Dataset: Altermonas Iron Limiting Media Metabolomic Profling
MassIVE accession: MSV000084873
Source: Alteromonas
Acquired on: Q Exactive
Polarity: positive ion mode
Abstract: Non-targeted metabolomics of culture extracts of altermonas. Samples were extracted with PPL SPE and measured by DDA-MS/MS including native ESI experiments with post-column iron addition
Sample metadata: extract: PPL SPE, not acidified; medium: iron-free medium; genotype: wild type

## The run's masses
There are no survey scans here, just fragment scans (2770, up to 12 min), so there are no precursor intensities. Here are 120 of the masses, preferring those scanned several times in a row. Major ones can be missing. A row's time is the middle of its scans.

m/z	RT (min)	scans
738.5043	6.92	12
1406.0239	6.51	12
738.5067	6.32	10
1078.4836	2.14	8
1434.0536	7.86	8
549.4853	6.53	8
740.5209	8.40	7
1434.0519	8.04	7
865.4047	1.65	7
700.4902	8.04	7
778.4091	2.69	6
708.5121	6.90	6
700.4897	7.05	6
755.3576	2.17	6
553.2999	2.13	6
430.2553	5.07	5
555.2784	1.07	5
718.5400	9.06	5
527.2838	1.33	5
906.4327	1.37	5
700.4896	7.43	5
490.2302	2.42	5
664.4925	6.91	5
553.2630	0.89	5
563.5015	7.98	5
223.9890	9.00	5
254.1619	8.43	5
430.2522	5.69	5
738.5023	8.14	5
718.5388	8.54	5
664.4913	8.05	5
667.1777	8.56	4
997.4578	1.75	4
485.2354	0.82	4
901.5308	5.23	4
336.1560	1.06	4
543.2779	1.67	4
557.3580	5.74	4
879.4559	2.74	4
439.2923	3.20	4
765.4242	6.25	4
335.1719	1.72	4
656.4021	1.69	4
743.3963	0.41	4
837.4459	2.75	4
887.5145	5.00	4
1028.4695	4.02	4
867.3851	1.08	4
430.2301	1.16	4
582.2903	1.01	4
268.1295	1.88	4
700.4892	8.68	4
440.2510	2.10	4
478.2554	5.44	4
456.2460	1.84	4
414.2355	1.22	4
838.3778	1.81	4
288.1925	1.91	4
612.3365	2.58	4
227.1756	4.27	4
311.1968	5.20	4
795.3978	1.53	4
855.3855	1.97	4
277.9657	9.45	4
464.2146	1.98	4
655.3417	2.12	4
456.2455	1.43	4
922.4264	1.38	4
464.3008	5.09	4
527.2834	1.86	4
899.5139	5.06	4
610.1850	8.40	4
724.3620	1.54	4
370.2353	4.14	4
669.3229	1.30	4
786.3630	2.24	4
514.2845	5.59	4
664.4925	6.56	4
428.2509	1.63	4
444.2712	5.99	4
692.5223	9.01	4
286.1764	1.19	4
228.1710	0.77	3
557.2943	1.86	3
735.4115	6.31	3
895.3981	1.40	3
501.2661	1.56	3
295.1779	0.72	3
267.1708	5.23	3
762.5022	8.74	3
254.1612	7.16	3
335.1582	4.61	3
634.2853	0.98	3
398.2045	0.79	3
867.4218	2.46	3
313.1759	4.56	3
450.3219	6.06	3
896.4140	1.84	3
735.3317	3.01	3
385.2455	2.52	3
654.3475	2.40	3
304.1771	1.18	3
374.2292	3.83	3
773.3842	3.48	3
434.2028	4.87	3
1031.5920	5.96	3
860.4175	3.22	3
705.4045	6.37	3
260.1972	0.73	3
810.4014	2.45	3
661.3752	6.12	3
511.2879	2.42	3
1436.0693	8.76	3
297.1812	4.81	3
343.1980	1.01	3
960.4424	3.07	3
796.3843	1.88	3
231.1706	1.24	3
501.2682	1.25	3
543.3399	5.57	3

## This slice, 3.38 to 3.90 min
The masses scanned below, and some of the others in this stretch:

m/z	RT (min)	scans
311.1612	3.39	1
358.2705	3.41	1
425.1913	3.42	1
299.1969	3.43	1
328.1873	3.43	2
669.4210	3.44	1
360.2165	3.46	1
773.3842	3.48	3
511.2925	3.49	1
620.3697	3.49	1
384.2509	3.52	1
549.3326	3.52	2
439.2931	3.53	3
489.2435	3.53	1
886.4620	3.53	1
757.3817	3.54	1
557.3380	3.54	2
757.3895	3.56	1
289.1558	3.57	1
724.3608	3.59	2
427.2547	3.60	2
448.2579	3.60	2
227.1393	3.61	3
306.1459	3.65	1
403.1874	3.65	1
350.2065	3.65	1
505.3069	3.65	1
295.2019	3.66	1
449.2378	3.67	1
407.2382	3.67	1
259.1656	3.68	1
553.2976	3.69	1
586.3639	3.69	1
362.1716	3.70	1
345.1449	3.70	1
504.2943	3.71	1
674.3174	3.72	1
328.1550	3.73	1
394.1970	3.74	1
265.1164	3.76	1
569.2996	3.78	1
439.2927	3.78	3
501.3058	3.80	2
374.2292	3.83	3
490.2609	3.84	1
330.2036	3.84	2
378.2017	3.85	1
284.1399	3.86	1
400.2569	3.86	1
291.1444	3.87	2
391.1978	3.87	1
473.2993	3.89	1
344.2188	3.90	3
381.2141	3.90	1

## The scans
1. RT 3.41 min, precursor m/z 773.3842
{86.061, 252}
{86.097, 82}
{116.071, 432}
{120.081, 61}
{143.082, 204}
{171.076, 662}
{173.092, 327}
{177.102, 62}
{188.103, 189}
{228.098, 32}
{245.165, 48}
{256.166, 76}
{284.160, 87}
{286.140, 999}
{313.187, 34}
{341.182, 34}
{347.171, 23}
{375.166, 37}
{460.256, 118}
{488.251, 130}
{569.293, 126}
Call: Likely formula C36H52N8O11 ([M+H]+, ion C36H53N8O11+). Confidence 0.93. Class: Carboxylic acids and derivatives.
Peak formulas, by exact mass: 569.293 = C25H41N6O9+ | 286.140 = C12H20N3O5+ | 284.160 = C13H22N3O4+ | 256.166 = C12H22N3O3+ | 245.165 = C15H21N2O+ | 188.103 = C7H14N3O3+ | 177.102 = C10H13N2O+ | 173.092 = C7H13N2O3+ | 171.076 = C7H11N2O3+ | 143.082 = C6H11N2O2+ | 120.081 = C8H10N+ | 116.071 = C5H10NO2+ | 86.097 = C5H12N+ | 86.061 = C4H8NO+

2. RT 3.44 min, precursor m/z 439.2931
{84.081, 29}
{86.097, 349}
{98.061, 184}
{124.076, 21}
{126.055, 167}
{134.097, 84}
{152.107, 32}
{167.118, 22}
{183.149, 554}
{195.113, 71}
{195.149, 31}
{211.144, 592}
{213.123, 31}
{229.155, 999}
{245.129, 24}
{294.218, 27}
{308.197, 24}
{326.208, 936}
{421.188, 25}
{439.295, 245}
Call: Likely formula C22H38N4O5 ([M+H]+, ion C22H39N4O5+). Confidence 0.96. Class: Polypeptides.
Ranked candidates for C22H38N4O5 [M+H]+: CC(C)CC(N)C(=O)N1CCCC1C(=O)N1CCCC1C(=O)NC(CC(C)C)C(=O)O, p=0.09 | CCC(C)C(N)C(=O)N1CCCC1C(=O)N1CCCC1C(=O)NC(CC(C)C)C(=O)O (in silico), p=0.07 | CCC(C)C(NC(=O)C1CCCN1C(=O)C1CCCN1C(=O)C(N)CC(C)C)C(=O)O (in silico), p=0.04 | CCC(C)C(N)C(=O)N1CCCC1C(=O)N1CCCC1C(=O)NC(C(=O)O)C(C)CC (in silico), p=0.04 | other, p=0.76
Peak formulas, by exact mass: 439.295 = precursor | 326.208 = C16H28N3O4+ | 229.155 = C11H21N2O3+ | 211.144 = C11H19N2O2+ | 195.113 = C10H15N2O2+ | 183.149 = C10H19N2O+ | 134.097 = C9H12N+ | 126.055 = C6H8NO2+ | 98.061 = C5H8NO+ | 86.097 = C5H12N+

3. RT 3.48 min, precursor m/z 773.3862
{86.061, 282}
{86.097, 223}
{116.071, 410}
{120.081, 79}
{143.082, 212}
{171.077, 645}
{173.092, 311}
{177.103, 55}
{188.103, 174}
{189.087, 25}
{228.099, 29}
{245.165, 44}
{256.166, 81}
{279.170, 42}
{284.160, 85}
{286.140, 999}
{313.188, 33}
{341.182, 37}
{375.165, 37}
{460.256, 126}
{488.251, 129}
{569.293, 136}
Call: Likely formula C36H52N8O11 ([M+H]+, ion C36H53N8O11+). Confidence 0.93. Class: Carboxylic acids and derivatives.
Peak formulas, by exact mass: 569.293 = C25H41N6O9+ | 286.140 = C12H20N3O5+ | 284.160 = C13H22N3O4+ | 279.170 = C15H23N2O3+ | 256.166 = C12H22N3O3+ | 245.165 = C15H21N2O+ | 188.103 = C7H14N3O3+ | 177.103 = C10H13N2O+ | 173.092 = C7H13N2O3+ | 171.077 = C7H11N2O3+ | 143.082 = C6H11N2O2+ | 120.081 = C8H10N+ | 116.071 = C5H10NO2+ | 86.097 = C5H12N+ | 86.061 = C4H8NO+

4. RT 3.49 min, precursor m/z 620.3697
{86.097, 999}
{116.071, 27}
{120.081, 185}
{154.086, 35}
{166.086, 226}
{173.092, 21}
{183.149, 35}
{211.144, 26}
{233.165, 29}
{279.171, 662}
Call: Candidate ion formulas, none certain: C36H50N3O6+ 0.45. Low-mass fragments fit 120.081 C8H10N+, 86.097 C5H12N+.

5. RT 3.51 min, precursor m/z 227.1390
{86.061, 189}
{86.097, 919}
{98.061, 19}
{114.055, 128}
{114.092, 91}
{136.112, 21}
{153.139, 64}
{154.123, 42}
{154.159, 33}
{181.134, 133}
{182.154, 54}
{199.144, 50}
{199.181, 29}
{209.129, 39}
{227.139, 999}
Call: Likely formula C11H18N2O3 ([M+H]+, ion C11H19N2O3+). Confidence 0.96. Class: Carboxylic acids and derivatives.
Ranked candidates for C11H18N2O3 [M+H]+: CC(C)CC1NC(=O)C2C(O)CCN2C1=O, p=0.27 | cyclo(L-Leu-L-4-Hyp), CC(C)CC1NC(=O)C2CC(O)CN2C1=O, p=0.12 | cyclo(2-Hydroxy-Pro-Leu), CC(C)CC1NC(=O)C2(O)CCCN2C1=O, p=0.09 | CCC(C)C1NC(=O)C2C(O)CCN2C1=O, p=0.06 | CC(C)CC1N=C(O)C2CCC(O)N2C1=O, p=0.06 | other, p=0.40
Peak formulas, by exact mass: 227.139 = precursor | 209.129 = C11H17N2O2+ (loss of H2O) | 199.144 = C10H19N2O2+ (loss of CO) | 181.134 = C10H17N2O+ (loss of CH2O2) | 154.123 = C9H16NO+ (loss of C2H3NO2) | 153.139 = C9H17N2+ (loss of C2H2O3) | 114.092 = C6H12NO+ | 114.055 = C5H8NO2+ | 86.097 = C5H12N+ | 86.061 = C4H8NO+

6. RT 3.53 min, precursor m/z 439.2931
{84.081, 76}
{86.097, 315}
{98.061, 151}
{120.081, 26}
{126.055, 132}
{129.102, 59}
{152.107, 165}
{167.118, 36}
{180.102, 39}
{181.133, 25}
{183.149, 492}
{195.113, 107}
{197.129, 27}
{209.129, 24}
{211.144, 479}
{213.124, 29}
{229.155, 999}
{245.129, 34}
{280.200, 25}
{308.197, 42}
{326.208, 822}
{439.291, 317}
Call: Likely formula C22H38N4O5 ([M+H]+, ion C22H39N4O5+). Confidence 0.98. Class: Polypeptides.
Ranked candidates for C22H38N4O5 [M+H]+: CC(C)CC(N)C(=O)N1CCCC1C(=O)N1CCCC1C(=O)NC(CC(C)C)C(=O)O, p=0.12 | CCC(C)C(NC(=O)C1CCCN1C(=O)C1CCCN1C(=O)C(N)CC(C)C)C(=O)O (in silico), p=0.07 | CCC(C)C(N)C(=O)N1CCCC1C(=O)N1CCCC1C(=O)NC(C(=O)O)C(C)CC (in silico), p=0.04 | other, p=0.77
Peak formulas, by exact mass: 439.291 = precursor | 326.208 = C16H28N3O4+ | 308.197 = C16H26N3O3+ | 229.155 = C11H21N2O3+ | 211.144 = C11H19N2O2+ | 195.113 = C10H15N2O2+ | 183.149 = C10H19N2O+ | 152.107 = C9H14NO+ | 129.102 = C6H13N2O+ | 126.055 = C6H8NO2+ | 98.061 = C5H8NO+ | 86.097 = C5H12N+ | 84.081 = C5H10N+

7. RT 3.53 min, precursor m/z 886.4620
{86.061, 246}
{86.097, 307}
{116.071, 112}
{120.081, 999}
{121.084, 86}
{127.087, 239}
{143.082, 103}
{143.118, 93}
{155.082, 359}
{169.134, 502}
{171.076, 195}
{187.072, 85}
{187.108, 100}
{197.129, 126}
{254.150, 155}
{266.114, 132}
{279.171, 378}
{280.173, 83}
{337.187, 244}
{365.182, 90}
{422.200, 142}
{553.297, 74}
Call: Best ion formula, uncertain: C49H60N9O7+. Confidence 0.57.
Peak formulas, by exact mass: 422.200 = C28H26N2O2+• | 365.182 = C17H25N4O5+ | 337.187 = C16H25N4O4+ | 279.171 = C15H23N2O3+ | 266.114 = C12H16N3O4+ | 254.150 = C12H20N3O3+ | 197.129 = C10H17N2O2+ | 187.108 = C8H15N2O3+ | 187.072 = C7H11N2O4+ | 171.076 = C7H11N2O3+ | 169.134 = C9H17N2O+ | 155.082 = C7H11N2O2+ | 143.118 = C7H15N2O+ | 143.082 = C6H11N2O2+ | 127.087 = C6H11N2O+ | 120.081 = C8H10N+ | 116.071 = C5H10NO2+ | 86.097 = C5H12N+ | 86.061 = C4H8NO+

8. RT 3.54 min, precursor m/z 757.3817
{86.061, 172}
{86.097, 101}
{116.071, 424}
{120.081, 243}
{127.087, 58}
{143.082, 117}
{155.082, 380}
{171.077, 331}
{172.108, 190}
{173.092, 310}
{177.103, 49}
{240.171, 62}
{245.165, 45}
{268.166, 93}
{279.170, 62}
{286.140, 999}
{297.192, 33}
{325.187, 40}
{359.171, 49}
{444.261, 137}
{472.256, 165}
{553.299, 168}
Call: Low-mass fragments fit 173.092 C7H13N2O3+, 172.108 C7H14N3O2+, 171.077 C7H11N2O3+, 155.082 C7H11N2O2+, 143.082 C6H11N2O2+, 127.087 C6H11N2O+, 120.081 C8H10N+, 116.071 C5H10NO2+, 86.097 C5H12N+, 86.061 C4H8NO+.

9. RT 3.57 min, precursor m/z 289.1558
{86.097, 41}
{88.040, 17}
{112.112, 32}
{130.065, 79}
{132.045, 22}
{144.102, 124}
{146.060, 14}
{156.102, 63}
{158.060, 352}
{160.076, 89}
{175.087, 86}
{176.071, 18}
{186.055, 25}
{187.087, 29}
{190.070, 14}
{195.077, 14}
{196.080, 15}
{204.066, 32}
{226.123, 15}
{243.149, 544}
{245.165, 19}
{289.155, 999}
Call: Likely formula C16H20N2O3 ([M+H]+, ion C16H21N2O3+). Confidence 0.82. Class: Carboxylic acids and derivatives.
Peak formulas, by exact mass: 289.155 = precursor | 243.149 = C15H19N2O+ (loss of CH2O2) | 204.066 = C11H10NO3+ (loss of C5H11N) | 187.087 = C11H11N2O+ | 186.055 = C11H8NO2+ | 175.087 = C10H11N2O+ | 160.076 = C10H10NO+ | 158.060 = C10H8NO+ | 156.102 = C8H14NO2+ | 144.102 = C7H14NO2+ | 130.065 = C9H8N+ | 112.112 = C7H14N+ | 86.097 = C5H12N+

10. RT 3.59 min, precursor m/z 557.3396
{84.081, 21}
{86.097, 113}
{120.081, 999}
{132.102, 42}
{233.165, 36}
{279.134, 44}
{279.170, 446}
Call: Low-mass fragments fit 120.081 C8H10N+, 86.097 C5H12N+.

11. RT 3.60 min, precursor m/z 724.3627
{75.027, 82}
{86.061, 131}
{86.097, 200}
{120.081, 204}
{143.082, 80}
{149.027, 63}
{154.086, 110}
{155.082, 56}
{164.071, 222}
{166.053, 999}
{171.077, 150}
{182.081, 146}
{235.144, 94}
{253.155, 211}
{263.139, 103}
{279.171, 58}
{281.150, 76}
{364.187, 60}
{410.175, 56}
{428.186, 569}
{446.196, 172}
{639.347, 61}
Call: Formula only (level 4): C40H46FN7O5, [M+H]+.
Peak formulas, by exact mass: 364.187 = C18H26N3O5+ | 281.150 = C14H21N2O4+ | 279.171 = C15H23N2O3+ | 263.139 = C14H19N2O3+ | 253.155 = C13H21N2O3+ | 235.144 = C13H19N2O2+ | 182.081 = C9H12NO3+ | 171.077 = C7H11N2O3+ | 166.053 = C6H5FN5+ | 164.071 = C9H10NO2+ | 155.082 = C7H11N2O2+ | 154.086 = C8H12NO2+ | 143.082 = C6H11N2O2+ | 86.097 = C5H12N+ | 86.061 = C4H8NO+

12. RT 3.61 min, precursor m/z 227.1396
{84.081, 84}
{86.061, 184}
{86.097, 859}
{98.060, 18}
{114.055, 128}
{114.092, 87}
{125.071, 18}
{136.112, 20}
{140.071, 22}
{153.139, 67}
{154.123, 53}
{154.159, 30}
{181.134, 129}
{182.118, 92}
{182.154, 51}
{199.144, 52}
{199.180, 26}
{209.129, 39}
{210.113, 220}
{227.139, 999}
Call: Likely formula C11H18N2O3 ([M+H]+, ion C11H19N2O3+). Confidence 0.85. Class: Carboxylic acids and derivatives.
Ranked candidates for C11H18N2O3 [M+H]+: cyclo(L-Leu-L-4-Hyp), CC(C)CC1NC(=O)C2CC(O)CN2C1=O, p=0.15 | CC(C)CC1NC(=O)C2C(O)CCN2C1=O, p=0.11 | CCC(C)C1NC(=O)C2CC(O)CN2C1=O, p=0.06 | CCC(C)C1NC(=O)C2C(O)CCN2C1=O, p=0.04 | CC(C)CC1N=C(O)C2CCC(O)N2C1=O, p=0.03 | other, p=0.61
Peak formulas, by exact mass: 227.139 = precursor | 210.113 = C11H16NO3+ (loss of NH3) | 209.129 = C11H17N2O2+ (loss of H2O) | 199.144 = C10H19N2O2+ (loss of CO) | 182.118 = C10H16NO2+ (loss of CH3NO) | 181.134 = C10H17N2O+ (loss of CH2O2) | 154.123 = C9H16NO+ (loss of C2H3NO2) | 153.139 = C9H17N2+ (loss of C2H2O3) | 114.092 = C6H12NO+ | 114.055 = C5H8NO2+ | 86.097 = C5H12N+ | 86.061 = C4H8NO+ | 84.081 = C5H10N+

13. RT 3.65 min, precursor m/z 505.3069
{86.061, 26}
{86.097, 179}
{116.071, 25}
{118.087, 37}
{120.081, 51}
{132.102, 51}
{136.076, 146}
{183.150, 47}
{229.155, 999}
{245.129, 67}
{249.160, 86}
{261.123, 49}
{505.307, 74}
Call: Candidate ion formulas, none certain: C31H41N2O4+ 0.66. Top candidate: [M+H]+ of C31H40N2O4. If C31H41N2O4+: peaks explained: 261.123 C14H17N2O3+, 249.160 C14H21N2O2+, 245.129 C14H17N2O2+, 229.155 C11H21N2O3+, 183.150 C10H19N2O+, 136.076 C8H10NO+, 132.102 C6H14NO2+, 120.081 C8H10N+, 86.097 C5H12N+.

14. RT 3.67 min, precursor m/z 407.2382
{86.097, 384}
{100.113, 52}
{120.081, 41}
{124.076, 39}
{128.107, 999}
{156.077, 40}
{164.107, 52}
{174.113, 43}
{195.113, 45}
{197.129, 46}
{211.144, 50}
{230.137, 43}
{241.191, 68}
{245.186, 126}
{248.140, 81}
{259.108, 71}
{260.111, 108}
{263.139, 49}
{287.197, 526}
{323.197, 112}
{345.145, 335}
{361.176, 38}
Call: Mass differences fit C6H10O5 to 245.186. Low-mass fragments fit 164.107 C10H14NO+, 128.107 C7H14NO+, 100.113 C6H14N+, 86.097 C5H12N+.

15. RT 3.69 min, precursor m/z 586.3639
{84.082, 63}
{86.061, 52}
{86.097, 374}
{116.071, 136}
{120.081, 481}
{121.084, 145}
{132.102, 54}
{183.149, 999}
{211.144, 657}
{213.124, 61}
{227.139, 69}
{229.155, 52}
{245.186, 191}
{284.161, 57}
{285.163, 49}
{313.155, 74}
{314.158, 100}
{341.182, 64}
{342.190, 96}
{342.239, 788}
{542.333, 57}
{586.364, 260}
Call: Candidate ion formulas, none certain: C36H48N3O4+ 0.24. Low-mass fragments fit 132.102 C6H14NO2+, 120.081 C8H10N+, 116.071 C5H10NO2+, 86.097 C5H12N+, 86.061 C4H8NO+, 84.082 C5H10N+.

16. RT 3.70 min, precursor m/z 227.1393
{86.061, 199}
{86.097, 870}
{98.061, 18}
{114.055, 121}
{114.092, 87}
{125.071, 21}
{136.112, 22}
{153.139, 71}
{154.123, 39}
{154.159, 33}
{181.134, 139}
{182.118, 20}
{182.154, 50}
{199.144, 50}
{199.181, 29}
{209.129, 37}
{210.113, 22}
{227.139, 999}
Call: Ion formula C11H19N2O3+; adduct and structure open. Confidence 1.00. Class: Carboxylic acids and derivatives.
Peak formulas, by exact mass: 227.139 = precursor | 209.129 = C11H17N2O2+ (loss of H2O) | 199.144 = C10H19N2O2+ (loss of CO) | 181.134 = C10H17N2O+ (loss of CH2O2) | 154.123 = C9H16NO+ (loss of C2H3NO2) | 153.139 = C9H17N2+ (loss of C2H2O3) | 114.092 = C6H12NO+ | 114.055 = C5H8NO2+ | 86.097 = C5H12N+ | 86.061 = C4H8NO+

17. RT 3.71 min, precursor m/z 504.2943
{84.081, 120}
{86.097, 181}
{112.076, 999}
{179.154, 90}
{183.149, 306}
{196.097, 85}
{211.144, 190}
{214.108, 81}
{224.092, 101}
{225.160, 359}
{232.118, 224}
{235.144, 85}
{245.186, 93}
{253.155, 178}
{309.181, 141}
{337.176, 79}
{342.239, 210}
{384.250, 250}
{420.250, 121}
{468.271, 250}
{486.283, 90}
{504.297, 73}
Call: Best ion formula, uncertain: C23H42N3O9+. A better scan would help confirm this. Confidence 0.74.
Peak formulas, by exact mass: 504.297 = precursor | 486.283 = C23H40N3O8+ (loss of H2O) | 468.271 = C23H38N3O7+ (loss of 2 H2O) | 420.250 = C22H34N3O5+ | 384.250 = C19H34N3O5+ | 342.239 = C17H32N3O4+ | 309.181 = C16H25N2O4+ | 253.155 = C13H21N2O3+ | 245.186 = C12H25N2O3+ | 235.144 = C13H19N2O2+ | 232.118 = C10H18NO5+ | 225.160 = C12H21N2O2+ | 224.092 = C11H14NO4+ | 214.108 = C10H16NO4+ | 211.144 = C11H19N2O2+ | 196.097 = C10H14NO3+ | 183.149 = C10H19N2O+ | 179.154 = C11H19N2+ | 112.076 = C6H10NO+ | 86.097 = C5H12N+ | 84.081 = C5H10N+

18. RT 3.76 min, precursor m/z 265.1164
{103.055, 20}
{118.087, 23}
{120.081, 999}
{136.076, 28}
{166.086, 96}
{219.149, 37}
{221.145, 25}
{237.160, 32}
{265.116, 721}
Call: Candidate ion formulas, none certain: C11H18N2NaO4+ 0.18. Low-mass fragments fit 120.081 C8H10N+.

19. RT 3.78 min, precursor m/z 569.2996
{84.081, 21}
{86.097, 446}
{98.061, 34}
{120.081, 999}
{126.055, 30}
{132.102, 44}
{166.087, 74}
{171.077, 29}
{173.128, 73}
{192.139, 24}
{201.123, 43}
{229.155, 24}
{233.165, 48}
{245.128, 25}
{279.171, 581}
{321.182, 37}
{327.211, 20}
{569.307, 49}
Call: Low-mass fragments fit 173.128 C8H17N2O2+, 120.081 C8H10N+, 86.097 C5H12N+.

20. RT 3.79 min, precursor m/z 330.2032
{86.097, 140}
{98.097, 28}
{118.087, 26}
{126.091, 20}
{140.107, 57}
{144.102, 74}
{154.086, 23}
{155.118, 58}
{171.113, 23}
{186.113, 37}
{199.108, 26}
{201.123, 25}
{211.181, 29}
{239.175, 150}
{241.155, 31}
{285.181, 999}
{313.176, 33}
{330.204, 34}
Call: Best ion formula, uncertain: C15H28N3O5+. A better scan would help confirm this. Confidence 0.70.
Peak formulas, by exact mass: 330.204 = precursor | 285.181 = C14H25N2O4+ (loss of CH3NO) | 239.175 = C13H23N2O2+ (loss of C2H5NO3) | 155.118 = C8H15N2O+ | 144.102 = C7H14NO2+ | 140.107 = C8H14NO+ | 86.097 = C5H12N+

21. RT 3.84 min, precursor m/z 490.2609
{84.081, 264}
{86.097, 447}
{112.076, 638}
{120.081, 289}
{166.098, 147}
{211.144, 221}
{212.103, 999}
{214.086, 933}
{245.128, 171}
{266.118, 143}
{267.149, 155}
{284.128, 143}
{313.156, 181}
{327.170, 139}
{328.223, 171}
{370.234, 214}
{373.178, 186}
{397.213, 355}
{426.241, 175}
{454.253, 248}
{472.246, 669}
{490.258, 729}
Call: Low-mass fragments fit 166.098 C8H12N3O+, 120.081 C8H10N+, 112.076 C6H10NO+, 86.097 C5H12N+, 84.081 C5H10N+.

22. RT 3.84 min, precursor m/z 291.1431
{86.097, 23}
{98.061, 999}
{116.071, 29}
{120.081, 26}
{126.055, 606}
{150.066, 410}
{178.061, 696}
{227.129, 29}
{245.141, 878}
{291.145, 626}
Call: Likely formula C14H18N4O3 ([M+H]+, ion C14H19N4O3+). Confidence 0.75.
Peak formulas, by exact mass: 291.145 = precursor | 245.141 = C13H17N4O+ (loss of CH2O2) | 178.061 = C8H8N3O2+ | 150.066 = C7H8N3O+ | 126.055 = C6H8NO2+ | 98.061 = C5H8NO+

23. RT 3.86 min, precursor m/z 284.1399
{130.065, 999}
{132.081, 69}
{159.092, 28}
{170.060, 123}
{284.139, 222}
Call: [M+H]+, C16H17N3O2, O=C1NC(Cc2c[nH]c3ccccc23)C(=O)N2CCCC12, cyclo(L-Trp-L-Pro) [level 2]. Belongs to Organic acids and derivatives / Carboxylic acids and derivatives.
Peak formulas, by exact mass: 284.139 = precursor | 170.060 = C11H8NO+ | 159.092 = C10H11N2+ tryptophan immonium | 132.081 = C9H10N+ from *Cc1c[nH]c2ccccc12 | 130.065 = C9H8N+ indolylmethyl (quinolinium)

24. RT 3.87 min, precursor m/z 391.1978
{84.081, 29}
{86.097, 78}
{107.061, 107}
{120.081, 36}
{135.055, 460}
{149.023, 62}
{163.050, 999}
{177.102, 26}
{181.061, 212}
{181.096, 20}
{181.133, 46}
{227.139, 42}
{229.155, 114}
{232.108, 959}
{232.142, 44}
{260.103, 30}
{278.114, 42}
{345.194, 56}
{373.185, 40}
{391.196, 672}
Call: Candidate ion formulas, none certain: C19H27N4O5+ 0.79. Top candidate: [M+H]+ of C19H26N4O5. If C19H27N4O5+: assigned product ions: 278.114 C13H16N3O4+, 232.108 C12H14N3O2+, 229.155 C11H21N2O3+, 227.139 C11H19N2O3+, 181.133 C10H17N2O+, 181.061 C8H9N2O3+, 163.050 C8H7N2O2+, 149.023 C8H5O3+, 135.055 C7H7N2O+, 107.061 C6H7N2+, 86.097 C5H12N+.

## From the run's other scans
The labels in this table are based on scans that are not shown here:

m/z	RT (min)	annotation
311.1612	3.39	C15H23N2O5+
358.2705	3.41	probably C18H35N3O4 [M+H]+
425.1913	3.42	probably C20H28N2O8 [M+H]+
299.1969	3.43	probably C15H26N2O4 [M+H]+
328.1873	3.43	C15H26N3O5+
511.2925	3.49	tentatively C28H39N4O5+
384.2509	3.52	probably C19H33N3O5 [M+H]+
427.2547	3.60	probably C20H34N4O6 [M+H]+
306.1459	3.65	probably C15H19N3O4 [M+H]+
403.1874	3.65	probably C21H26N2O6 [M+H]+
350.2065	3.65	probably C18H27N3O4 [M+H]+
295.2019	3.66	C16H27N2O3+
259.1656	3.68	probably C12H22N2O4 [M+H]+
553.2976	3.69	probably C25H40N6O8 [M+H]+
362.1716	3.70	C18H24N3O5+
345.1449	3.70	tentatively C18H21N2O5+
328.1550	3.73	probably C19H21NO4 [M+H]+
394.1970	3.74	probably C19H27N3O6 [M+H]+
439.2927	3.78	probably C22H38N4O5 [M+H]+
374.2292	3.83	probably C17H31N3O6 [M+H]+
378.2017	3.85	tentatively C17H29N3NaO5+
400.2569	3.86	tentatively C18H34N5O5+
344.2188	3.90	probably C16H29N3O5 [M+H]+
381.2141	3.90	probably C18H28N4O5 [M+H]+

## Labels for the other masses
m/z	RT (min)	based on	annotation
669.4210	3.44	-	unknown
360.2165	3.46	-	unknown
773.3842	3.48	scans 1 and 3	probably C36H52N8O11 [M+H]+
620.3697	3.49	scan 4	unknown
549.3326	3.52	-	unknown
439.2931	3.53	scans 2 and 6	probably C22H38N4O5 [M+H]+
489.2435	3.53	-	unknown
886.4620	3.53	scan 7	tentatively C49H60N9O7+
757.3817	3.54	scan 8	unknown
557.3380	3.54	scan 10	unknown
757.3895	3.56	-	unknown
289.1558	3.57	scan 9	probably C16H20N2O3 [M+H]+
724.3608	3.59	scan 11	probably C40H46FN7O5 [M+H]+
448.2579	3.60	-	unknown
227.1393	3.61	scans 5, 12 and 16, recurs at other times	probably C11H18N2O3 [M+H]+ (perhaps background, or a peak's tail)
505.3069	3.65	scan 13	unknown
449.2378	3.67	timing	probably [M+Na]+ of the molecule that gives 427.2547 (C20H34N4O6)
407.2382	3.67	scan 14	unknown
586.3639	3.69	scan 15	unknown
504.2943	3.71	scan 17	tentatively C23H42N3O9+
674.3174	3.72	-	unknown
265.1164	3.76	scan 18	unknown
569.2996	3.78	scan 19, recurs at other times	unknown (perhaps background, or a peak's tail)
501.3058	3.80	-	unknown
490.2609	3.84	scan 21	unknown
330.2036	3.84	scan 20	tentatively C15H28N3O5+
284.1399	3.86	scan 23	putatively cyclo(L-Trp-L-Pro), C16H17N3O2 [M+H]+
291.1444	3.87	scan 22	probably C14H18N4O3 [M+H]+
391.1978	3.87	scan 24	unknown
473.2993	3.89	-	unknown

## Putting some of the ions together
- At 3.60 min, 2 masses probably come from one molecule, C20H34N4O6: 427.2547 [M+H]+ and 449.2378 [M+Na]+.